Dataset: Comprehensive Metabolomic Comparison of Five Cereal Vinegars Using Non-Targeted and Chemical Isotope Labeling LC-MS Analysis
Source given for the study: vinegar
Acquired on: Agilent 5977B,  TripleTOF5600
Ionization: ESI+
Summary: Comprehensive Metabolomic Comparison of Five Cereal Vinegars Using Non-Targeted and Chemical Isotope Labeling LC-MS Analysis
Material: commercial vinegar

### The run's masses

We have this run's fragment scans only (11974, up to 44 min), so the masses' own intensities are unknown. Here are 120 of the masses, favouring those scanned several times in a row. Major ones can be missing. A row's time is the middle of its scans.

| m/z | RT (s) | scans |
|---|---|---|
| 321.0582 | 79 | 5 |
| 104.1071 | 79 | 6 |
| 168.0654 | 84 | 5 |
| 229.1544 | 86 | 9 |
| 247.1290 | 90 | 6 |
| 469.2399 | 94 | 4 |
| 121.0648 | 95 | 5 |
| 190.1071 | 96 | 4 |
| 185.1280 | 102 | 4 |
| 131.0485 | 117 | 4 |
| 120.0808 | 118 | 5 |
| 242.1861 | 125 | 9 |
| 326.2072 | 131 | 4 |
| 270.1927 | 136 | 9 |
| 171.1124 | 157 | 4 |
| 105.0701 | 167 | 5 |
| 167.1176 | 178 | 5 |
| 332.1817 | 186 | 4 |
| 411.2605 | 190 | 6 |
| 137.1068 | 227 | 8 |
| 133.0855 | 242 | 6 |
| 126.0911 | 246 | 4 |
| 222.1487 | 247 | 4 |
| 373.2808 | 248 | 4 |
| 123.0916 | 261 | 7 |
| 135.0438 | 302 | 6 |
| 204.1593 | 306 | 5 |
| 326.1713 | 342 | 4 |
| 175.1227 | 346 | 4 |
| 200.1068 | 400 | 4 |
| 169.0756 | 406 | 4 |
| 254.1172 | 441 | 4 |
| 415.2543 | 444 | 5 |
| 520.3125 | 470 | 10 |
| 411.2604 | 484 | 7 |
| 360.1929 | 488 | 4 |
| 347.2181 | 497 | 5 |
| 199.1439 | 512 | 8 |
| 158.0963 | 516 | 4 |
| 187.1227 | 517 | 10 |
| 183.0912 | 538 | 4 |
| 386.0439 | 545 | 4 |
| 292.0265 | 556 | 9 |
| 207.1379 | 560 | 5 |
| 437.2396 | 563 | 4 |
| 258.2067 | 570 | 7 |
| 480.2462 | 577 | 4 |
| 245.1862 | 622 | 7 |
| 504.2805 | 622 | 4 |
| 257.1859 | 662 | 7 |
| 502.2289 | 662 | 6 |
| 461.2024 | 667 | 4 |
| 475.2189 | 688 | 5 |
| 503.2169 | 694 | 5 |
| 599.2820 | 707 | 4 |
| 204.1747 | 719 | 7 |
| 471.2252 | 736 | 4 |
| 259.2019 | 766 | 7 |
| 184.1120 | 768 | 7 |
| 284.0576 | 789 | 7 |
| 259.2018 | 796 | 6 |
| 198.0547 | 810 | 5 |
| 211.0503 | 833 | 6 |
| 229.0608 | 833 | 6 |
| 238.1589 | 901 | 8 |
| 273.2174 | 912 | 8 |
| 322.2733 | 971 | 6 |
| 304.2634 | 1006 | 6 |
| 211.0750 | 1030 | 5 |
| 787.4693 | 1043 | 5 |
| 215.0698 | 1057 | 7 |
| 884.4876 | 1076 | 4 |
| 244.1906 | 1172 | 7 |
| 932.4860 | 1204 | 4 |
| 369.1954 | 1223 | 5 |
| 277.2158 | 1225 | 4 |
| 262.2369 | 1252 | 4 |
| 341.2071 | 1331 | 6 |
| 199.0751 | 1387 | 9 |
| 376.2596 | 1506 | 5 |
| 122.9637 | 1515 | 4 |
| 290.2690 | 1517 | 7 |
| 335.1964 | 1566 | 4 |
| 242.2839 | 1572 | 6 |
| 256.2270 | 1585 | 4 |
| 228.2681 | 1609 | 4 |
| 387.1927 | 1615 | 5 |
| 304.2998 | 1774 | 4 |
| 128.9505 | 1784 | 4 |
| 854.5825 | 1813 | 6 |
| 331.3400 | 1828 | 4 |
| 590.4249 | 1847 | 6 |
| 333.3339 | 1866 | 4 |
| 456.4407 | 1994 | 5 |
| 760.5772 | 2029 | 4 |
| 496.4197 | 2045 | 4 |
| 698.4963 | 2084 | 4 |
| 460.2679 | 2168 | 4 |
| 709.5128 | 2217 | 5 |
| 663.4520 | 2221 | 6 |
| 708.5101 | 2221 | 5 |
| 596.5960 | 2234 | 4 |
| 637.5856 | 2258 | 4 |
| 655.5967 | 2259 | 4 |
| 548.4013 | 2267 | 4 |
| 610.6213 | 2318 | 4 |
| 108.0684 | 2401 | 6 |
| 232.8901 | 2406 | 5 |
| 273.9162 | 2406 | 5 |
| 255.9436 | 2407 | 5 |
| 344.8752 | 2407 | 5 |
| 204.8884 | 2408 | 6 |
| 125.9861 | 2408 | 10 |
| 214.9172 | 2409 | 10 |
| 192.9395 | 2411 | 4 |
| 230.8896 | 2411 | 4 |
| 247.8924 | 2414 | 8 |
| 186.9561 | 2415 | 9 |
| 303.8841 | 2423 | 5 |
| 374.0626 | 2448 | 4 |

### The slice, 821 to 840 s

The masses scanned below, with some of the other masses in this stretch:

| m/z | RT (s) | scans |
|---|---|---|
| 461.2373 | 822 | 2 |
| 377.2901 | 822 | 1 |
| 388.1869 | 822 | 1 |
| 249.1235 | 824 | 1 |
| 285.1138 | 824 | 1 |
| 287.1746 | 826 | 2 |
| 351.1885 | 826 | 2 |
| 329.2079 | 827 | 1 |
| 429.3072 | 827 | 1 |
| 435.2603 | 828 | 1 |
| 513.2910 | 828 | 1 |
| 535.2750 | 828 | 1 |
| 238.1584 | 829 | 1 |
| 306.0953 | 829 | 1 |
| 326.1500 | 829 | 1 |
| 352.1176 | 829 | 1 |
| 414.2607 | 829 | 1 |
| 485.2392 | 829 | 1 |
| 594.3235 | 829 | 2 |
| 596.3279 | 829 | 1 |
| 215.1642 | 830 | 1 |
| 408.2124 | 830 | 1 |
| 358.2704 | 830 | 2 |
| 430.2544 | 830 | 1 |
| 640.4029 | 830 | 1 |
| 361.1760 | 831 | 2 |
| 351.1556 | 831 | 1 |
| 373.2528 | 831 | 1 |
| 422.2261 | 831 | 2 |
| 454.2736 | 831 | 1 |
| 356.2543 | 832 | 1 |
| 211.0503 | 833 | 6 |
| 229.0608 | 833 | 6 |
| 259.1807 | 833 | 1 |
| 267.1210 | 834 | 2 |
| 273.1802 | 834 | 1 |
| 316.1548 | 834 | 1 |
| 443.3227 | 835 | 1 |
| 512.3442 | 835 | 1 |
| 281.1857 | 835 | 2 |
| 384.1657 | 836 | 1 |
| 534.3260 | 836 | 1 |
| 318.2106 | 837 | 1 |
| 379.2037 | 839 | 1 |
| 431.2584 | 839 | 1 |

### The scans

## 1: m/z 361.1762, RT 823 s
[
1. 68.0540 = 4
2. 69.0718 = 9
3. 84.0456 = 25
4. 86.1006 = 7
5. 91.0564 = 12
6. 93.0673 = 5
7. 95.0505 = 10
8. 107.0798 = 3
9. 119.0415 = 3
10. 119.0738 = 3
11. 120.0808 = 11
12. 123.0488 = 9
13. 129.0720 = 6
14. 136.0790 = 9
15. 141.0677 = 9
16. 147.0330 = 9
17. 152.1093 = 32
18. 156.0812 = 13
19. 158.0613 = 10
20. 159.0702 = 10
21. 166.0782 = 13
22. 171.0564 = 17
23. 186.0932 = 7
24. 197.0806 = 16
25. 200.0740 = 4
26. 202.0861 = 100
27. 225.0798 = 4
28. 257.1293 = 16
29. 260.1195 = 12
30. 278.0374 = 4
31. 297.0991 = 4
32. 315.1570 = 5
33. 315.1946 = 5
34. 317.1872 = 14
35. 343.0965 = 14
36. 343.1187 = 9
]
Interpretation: Mass differences fit CO2 to 317.1872. By mass alone: 156.0812 C11H10N+, 120.0808 C8H10N+, 84.0456 C4H6NO+. No formula scored well. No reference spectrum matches.

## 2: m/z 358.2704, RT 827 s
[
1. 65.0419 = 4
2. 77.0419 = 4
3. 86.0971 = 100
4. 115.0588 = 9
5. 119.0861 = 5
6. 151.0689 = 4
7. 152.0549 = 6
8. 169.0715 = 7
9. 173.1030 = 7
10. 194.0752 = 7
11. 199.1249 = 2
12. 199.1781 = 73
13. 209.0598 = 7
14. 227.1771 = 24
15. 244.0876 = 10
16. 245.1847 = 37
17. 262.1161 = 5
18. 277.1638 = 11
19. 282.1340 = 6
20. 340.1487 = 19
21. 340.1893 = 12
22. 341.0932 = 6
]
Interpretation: By mass alone: 119.0861 C9H11+, 86.0971 C5H12N+. No formula scored well. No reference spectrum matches.

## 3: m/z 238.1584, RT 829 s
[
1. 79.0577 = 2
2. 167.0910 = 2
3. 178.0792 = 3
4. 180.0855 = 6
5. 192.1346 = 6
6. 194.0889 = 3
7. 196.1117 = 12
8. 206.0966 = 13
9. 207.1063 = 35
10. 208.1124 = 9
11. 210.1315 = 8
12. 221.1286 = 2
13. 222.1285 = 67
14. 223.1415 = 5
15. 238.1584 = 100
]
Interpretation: C17H20N+; most likely C17H19N as [M+H]+. No structure assigned. Estimated probability 0.86.
Fragment ions:
m/z 238.1584 precursor
m/z 222.1285 C16H16N+ (CH4 lost)
m/z 196.1117 C14H14N+ (C3H6 lost)

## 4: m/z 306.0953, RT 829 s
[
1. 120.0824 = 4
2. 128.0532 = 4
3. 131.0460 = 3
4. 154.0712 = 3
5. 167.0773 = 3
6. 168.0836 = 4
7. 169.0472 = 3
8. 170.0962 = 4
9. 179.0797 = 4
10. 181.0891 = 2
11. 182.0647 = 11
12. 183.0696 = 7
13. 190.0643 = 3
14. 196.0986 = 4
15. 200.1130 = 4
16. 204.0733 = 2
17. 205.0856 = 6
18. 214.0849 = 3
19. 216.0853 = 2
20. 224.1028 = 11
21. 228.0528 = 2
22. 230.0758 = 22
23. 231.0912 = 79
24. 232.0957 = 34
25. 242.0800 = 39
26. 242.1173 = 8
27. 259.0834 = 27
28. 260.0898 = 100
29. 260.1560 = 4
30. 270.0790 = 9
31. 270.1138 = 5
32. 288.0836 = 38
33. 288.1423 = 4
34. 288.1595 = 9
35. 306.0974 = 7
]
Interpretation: Mass differences fit CH2O2 to 260.0898, CH2O2 + H2O to 242.0800. No formula scored well. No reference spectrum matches.

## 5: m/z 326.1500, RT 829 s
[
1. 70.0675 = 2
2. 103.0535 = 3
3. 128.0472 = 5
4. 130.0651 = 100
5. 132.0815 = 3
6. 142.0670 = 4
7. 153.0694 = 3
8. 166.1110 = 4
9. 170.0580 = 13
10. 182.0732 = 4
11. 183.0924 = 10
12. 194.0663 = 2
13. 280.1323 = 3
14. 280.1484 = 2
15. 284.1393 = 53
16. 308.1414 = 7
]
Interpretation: C18H20N3O3+; most likely C18H19N3O3 as [M+H]+. No structure assigned. Estimated probability 0.80.
Fragment ions:
m/z 308.1414 C18H18N3O2+ (H2O lost)
m/z 284.1393 C16H18N3O2+ (C2H2O lost)
m/z 183.0924 C12H11N2+
m/z 130.0651 C9H8N+

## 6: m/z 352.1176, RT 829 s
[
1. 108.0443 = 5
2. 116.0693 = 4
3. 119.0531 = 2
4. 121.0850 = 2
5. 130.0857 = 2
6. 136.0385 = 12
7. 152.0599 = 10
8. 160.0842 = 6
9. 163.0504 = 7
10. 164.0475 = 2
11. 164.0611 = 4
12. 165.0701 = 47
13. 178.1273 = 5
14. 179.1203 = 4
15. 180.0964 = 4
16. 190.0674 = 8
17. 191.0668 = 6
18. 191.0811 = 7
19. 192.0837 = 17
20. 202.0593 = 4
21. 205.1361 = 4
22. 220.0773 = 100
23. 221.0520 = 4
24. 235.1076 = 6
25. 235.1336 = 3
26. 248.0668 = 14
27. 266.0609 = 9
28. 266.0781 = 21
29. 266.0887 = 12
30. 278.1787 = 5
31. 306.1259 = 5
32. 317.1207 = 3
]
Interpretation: Ion formula probably C20H18NO5+. Estimated probability 0.57.
Fragment ions:
m/z 248.0668 C13H12O5+•
m/z 220.0773 C15H10NO+
m/z 165.0701 C13H9+
m/z 136.0385 C7H6NO2+
m/z 108.0443 C6H6NO+

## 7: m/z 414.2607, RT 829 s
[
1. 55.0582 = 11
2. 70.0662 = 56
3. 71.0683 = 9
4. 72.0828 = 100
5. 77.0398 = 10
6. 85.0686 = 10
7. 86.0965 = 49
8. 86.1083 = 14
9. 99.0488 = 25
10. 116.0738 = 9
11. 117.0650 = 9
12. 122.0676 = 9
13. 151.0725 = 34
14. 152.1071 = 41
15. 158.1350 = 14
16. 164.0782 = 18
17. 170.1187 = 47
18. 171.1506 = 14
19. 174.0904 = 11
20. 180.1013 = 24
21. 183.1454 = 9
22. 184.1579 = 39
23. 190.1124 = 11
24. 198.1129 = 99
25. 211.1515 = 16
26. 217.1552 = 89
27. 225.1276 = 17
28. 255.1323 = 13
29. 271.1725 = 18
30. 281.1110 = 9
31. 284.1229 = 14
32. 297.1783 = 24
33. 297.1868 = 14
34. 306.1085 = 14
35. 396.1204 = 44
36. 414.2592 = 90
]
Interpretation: By mass alone: 171.1506 C9H19N2O+, 170.1187 C9H16NO2+, 117.0650 C4H9N2O2+, 86.0965 C5H12N+, 77.0398 C6H5+, 70.0662 C4H8N+. No formula scored well. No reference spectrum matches.

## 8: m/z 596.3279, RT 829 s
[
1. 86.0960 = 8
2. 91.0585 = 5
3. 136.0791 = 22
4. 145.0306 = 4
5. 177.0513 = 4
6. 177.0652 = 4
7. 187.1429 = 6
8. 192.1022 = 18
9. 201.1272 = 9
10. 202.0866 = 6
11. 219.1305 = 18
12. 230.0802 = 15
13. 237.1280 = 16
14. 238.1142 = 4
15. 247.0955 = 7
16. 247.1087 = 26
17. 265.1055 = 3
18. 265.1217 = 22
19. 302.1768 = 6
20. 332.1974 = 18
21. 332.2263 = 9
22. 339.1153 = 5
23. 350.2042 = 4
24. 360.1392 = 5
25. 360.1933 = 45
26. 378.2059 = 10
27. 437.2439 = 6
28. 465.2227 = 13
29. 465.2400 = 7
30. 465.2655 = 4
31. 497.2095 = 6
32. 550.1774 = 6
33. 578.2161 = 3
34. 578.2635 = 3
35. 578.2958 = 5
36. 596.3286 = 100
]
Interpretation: Ion formula probably C28H46N5O9+. Estimated probability 0.59.
Fragment ions:
m/z 596.3286 precursor
m/z 578.2958 C28H42N4O9+•
m/z 497.2095 C21H31N5O9+•
m/z 465.2400 C27H33N2O5+
m/z 465.2227 C23H33N2O8+
m/z 437.2439 C26H33N2O4+
m/z 378.2059 C21H30O6+•
m/z 360.1933 C19H26N3O4+
m/z 360.1392 C14H22N3O8+
m/z 350.2042 C13H28N5O6+
m/z 339.1153 C10H19N4O9+
m/z 332.1974 C18H26N3O3+
m/z 302.1768 C18H24NO3+
m/z 265.1217 C18H17O2+
m/z 247.1087 C13H15N2O3+
m/z 238.1142 C6H16N5O5+
m/z 237.1280 C17H17O+
m/z 202.0866 C12H12NO2+
m/z 201.1272 C14H17O+
m/z 192.1022 C11H14NO2+
m/z 177.0652 C9H9N2O2+
m/z 177.0513 C5H9N2O5+
m/z 86.0960 C5H12N+

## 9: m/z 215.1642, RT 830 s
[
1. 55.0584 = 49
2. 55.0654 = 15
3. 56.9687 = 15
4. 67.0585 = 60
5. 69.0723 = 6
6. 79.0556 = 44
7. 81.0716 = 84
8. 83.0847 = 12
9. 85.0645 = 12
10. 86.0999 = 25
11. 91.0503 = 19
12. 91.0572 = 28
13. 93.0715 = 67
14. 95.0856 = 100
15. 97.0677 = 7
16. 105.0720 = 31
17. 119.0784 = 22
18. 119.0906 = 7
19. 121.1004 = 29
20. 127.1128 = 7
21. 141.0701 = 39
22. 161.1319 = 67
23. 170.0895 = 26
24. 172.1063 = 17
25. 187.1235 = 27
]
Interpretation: C12H23O3+; most likely C12H22O3 as [M+H]+. No structure assigned. Some main peaks are unassigned, so the spectrum may be mixed.

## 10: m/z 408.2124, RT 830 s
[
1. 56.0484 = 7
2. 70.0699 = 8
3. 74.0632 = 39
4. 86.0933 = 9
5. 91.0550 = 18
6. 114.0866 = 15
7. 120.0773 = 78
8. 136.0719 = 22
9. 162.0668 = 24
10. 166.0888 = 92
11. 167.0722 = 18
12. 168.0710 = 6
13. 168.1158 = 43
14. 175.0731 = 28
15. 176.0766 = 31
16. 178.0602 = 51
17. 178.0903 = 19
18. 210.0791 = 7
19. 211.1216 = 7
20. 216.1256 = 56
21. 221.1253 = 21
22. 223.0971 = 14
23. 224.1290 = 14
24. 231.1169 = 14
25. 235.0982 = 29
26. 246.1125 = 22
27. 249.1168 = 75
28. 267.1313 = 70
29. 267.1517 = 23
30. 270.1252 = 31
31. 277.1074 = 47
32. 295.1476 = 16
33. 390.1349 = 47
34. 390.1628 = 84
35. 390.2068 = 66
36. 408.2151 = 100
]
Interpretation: Ion formula probably C20H30N3O6+. Estimated probability 0.57.
Fragment ions:
m/z 408.2151 precursor
m/z 277.1074 C15H17O5+
m/z 270.1252 C17H18O3+•
m/z 249.1168 C17H15NO+•
m/z 246.1125 C14H16NO3+
m/z 235.0982 C13H15O4+
m/z 231.1169 C18H15+
m/z 224.1290 C12H18NO3+
m/z 223.0971 C12H15O4+
m/z 216.1256 C13H16N2O+•
m/z 178.0602 C8H8N3O2+
m/z 175.0731 C9H9N3O+•
m/z 167.0722 C12H9N+•
m/z 162.0668 C8H8N3O+
m/z 136.0719 C3H10N3O3+
m/z 120.0773 C3H10N3O2+
m/z 91.0550 C7H7+

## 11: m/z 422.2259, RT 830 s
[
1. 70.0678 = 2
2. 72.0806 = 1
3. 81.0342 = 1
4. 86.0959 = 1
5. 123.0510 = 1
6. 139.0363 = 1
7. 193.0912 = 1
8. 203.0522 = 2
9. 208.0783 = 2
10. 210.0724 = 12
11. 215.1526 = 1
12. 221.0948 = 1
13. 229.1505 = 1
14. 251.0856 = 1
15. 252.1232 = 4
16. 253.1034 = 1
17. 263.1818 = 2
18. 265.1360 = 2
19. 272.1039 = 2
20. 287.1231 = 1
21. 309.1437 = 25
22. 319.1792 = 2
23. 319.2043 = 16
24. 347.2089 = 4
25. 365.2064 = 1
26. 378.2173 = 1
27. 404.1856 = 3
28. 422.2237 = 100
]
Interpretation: Ion formula probably C19H33N3NaO6+. Estimated probability 0.74.
Fragment ions:
m/z 422.2237 precursor
m/z 347.2089 C18H30NNaO4+•
m/z 319.2043 C18H27N2O3+
m/z 252.1232 C13H18NO4+
m/z 210.0724 C5H12N3O6+
m/z 203.0522 C6H12NaO6+
m/z 139.0363 C5H8NaO3+
m/z 86.0959 C5H12N+
m/z 72.0806 C4H10N+

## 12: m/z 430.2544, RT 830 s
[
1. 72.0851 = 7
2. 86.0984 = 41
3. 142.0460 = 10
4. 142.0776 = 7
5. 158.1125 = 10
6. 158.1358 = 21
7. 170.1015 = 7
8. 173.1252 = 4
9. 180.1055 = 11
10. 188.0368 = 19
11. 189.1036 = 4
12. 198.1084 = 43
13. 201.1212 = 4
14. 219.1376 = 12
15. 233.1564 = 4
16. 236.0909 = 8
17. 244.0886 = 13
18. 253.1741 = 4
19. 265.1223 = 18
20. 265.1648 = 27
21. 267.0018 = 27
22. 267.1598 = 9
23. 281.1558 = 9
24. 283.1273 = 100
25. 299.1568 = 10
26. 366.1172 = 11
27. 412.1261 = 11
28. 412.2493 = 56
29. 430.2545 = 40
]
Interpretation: Ion formula probably C20H36N3O7+.

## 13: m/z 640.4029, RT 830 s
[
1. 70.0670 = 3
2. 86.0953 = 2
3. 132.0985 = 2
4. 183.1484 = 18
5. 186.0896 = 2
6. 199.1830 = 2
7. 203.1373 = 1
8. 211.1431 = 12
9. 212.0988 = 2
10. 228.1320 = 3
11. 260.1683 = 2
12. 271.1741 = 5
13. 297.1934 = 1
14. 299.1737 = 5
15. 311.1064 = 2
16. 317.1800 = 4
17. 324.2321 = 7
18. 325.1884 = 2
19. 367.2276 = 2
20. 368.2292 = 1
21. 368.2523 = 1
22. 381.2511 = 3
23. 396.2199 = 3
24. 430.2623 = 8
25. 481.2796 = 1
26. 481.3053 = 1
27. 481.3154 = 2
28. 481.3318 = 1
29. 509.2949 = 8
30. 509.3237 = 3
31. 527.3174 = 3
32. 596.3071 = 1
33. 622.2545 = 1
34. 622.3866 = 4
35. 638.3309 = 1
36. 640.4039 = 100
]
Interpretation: Ion formula probably C30H54N7O8+. Estimated probability 0.57.
Fragment ions:
m/z 640.4039 precursor
m/z 527.3174 C24H43N6O7+
m/z 509.2949 C25H41N4O7+
m/z 396.2199 C13H30N7O7+
m/z 368.2523 C14H34N5O6+
m/z 324.2321 C22H30NO+
m/z 317.1800 C8H25N6O7+
m/z 297.1934 C14H25N4O3+
m/z 271.1741 C7H23N6O5+
m/z 228.1320 C5H18N5O5+

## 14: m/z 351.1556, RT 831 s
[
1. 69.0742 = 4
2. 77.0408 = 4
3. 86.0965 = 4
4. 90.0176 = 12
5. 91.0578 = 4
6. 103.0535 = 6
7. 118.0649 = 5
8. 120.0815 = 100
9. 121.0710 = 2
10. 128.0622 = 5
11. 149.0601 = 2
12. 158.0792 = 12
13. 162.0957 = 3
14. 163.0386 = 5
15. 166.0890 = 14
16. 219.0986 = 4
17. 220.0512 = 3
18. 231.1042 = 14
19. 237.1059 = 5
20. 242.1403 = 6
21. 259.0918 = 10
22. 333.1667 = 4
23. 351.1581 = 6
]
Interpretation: By mass alone: 120.0815 C8H10N+, 118.0649 C8H8N+. No formula scored well. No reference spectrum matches.

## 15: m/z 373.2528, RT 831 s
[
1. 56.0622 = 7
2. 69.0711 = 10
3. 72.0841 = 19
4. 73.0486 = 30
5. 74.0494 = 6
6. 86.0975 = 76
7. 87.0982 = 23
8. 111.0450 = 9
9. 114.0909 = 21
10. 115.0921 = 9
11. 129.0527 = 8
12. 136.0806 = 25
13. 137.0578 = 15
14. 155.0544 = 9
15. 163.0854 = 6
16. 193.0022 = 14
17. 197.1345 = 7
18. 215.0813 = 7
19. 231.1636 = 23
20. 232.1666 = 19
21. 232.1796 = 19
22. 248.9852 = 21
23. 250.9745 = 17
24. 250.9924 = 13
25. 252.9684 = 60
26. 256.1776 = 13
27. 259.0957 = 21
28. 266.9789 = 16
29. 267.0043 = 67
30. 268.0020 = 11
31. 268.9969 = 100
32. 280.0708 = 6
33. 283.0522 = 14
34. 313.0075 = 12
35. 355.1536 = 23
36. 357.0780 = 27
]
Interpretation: Ion formula C18H34N3O5+; adduct and structure open. The selected precursor is its M+1 isotope peak.

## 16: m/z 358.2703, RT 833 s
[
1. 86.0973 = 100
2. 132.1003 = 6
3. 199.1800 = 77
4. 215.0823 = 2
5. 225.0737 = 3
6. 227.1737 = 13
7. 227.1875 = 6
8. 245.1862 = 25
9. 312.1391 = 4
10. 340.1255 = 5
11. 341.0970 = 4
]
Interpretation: C18H36N3O4+; most likely C18H35N3O4 as [M+H]+. No structure assigned. Estimated probability 0.97.
Fragment ions:
m/z 245.1862 C12H25N2O3+
m/z 199.1800 C11H23N2O+
m/z 86.0973 C5H12N+
Structure candidates for C18H35N3O4 [M+H]+, most likely first:
Leu-leu-leu, CC(C)CC(N)C(=O)NC(CC(C)C)C(=O)NC(CC(C)C)C(=O)O 0.15
Ile-Ile-Ile, CCC(C)C(N)C(=O)NC(C(=O)NC(C(=O)O)C(C)CC)C(C)CC 0.04
other 0.81

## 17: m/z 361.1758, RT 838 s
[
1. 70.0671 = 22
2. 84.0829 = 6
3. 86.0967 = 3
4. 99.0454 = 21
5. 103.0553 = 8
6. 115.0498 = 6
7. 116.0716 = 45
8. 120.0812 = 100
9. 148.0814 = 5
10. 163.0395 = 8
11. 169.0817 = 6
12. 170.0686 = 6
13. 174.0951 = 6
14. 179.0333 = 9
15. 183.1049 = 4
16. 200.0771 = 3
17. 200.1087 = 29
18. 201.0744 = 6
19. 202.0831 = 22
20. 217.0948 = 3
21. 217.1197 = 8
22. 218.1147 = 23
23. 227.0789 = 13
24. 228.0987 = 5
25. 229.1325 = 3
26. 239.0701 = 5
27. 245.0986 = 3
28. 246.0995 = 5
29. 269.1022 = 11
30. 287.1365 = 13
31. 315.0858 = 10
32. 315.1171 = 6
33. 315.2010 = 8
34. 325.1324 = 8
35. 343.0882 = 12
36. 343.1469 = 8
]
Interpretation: Ion formula probably C17H26N2NaO5+. This ion alone may not settle the call. Estimated probability 0.69.
Fragment ions:
m/z 287.1365 C14H20N2NaO3+ (C3H6O2 lost)
m/z 228.0987 C12H15NNaO2+
m/z 227.0789 C11H12N2NaO2+
m/z 218.1147 C11H17NNaO2+
m/z 202.0831 C10H13NNaO2+
m/z 201.0744 C7H14NaO5+
m/z 200.1087 C13H14NO+
m/z 179.0333 C9H7O4+
m/z 169.0817 C4H13N2O5+
m/z 163.0395 C9H7O3+
m/z 120.0812 C8H10N+
m/z 116.0716 C5H10NO2+
m/z 115.0498 C4H7N2O2+
m/z 103.0553 C8H7+

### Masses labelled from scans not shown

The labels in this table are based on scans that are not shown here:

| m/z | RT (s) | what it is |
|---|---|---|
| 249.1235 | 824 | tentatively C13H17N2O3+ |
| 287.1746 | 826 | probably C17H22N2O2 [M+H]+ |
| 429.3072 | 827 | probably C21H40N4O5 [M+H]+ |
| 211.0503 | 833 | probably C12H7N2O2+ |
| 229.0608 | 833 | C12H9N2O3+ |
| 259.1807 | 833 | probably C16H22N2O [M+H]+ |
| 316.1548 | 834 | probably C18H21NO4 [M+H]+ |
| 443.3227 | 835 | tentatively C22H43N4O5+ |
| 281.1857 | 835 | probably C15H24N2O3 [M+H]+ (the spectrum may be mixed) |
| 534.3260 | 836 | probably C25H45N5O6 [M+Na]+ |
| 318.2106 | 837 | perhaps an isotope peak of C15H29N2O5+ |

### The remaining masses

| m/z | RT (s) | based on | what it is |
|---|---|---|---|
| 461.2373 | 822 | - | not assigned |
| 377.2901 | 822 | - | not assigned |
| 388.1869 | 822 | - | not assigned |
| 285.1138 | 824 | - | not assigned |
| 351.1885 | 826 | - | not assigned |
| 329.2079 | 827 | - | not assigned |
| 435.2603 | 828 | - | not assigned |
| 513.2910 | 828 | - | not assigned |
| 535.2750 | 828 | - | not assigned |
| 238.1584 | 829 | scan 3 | probably C17H19N [M+H]+ |
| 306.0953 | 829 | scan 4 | not assigned |
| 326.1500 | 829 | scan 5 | probably C18H19N3O3 [M+H]+ |
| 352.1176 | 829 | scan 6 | tentatively C20H18NO5+ |
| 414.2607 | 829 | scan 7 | not assigned |
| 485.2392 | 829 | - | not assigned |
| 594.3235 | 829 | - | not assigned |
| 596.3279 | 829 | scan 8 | tentatively C28H46N5O9+ |
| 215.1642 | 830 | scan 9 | probably C12H22O3 [M+H]+ (the spectrum may be mixed) |
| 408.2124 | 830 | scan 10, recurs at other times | tentatively C20H30N3O6+ (perhaps background, or a peak's tail) |
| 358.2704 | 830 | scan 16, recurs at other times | probably C18H35N3O4 [M+H]+ (perhaps background, or a peak's tail) |
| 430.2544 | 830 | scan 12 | tentatively C20H36N3O7+ |
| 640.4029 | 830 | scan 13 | tentatively C30H54N7O8+ |
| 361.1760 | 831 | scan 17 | tentatively C17H26N2NaO5+ |
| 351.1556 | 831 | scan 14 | not assigned |
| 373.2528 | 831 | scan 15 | perhaps an isotope peak of C18H34N3O5+ |
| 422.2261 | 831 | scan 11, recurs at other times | tentatively C19H33N3NaO6+ (perhaps background, or a peak's tail) |
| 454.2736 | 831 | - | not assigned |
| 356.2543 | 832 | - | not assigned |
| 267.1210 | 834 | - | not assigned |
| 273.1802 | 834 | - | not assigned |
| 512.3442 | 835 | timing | probably [M+H]+ of the molecule that gives 534.3260 (C25H45N5O6) |
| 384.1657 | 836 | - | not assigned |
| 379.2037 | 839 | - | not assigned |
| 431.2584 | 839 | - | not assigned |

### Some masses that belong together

- At 836 s, 2 masses probably come from one molecule, C25H45N5O6: 534.3260 [M+Na]+ and 512.3442 [M+H]+.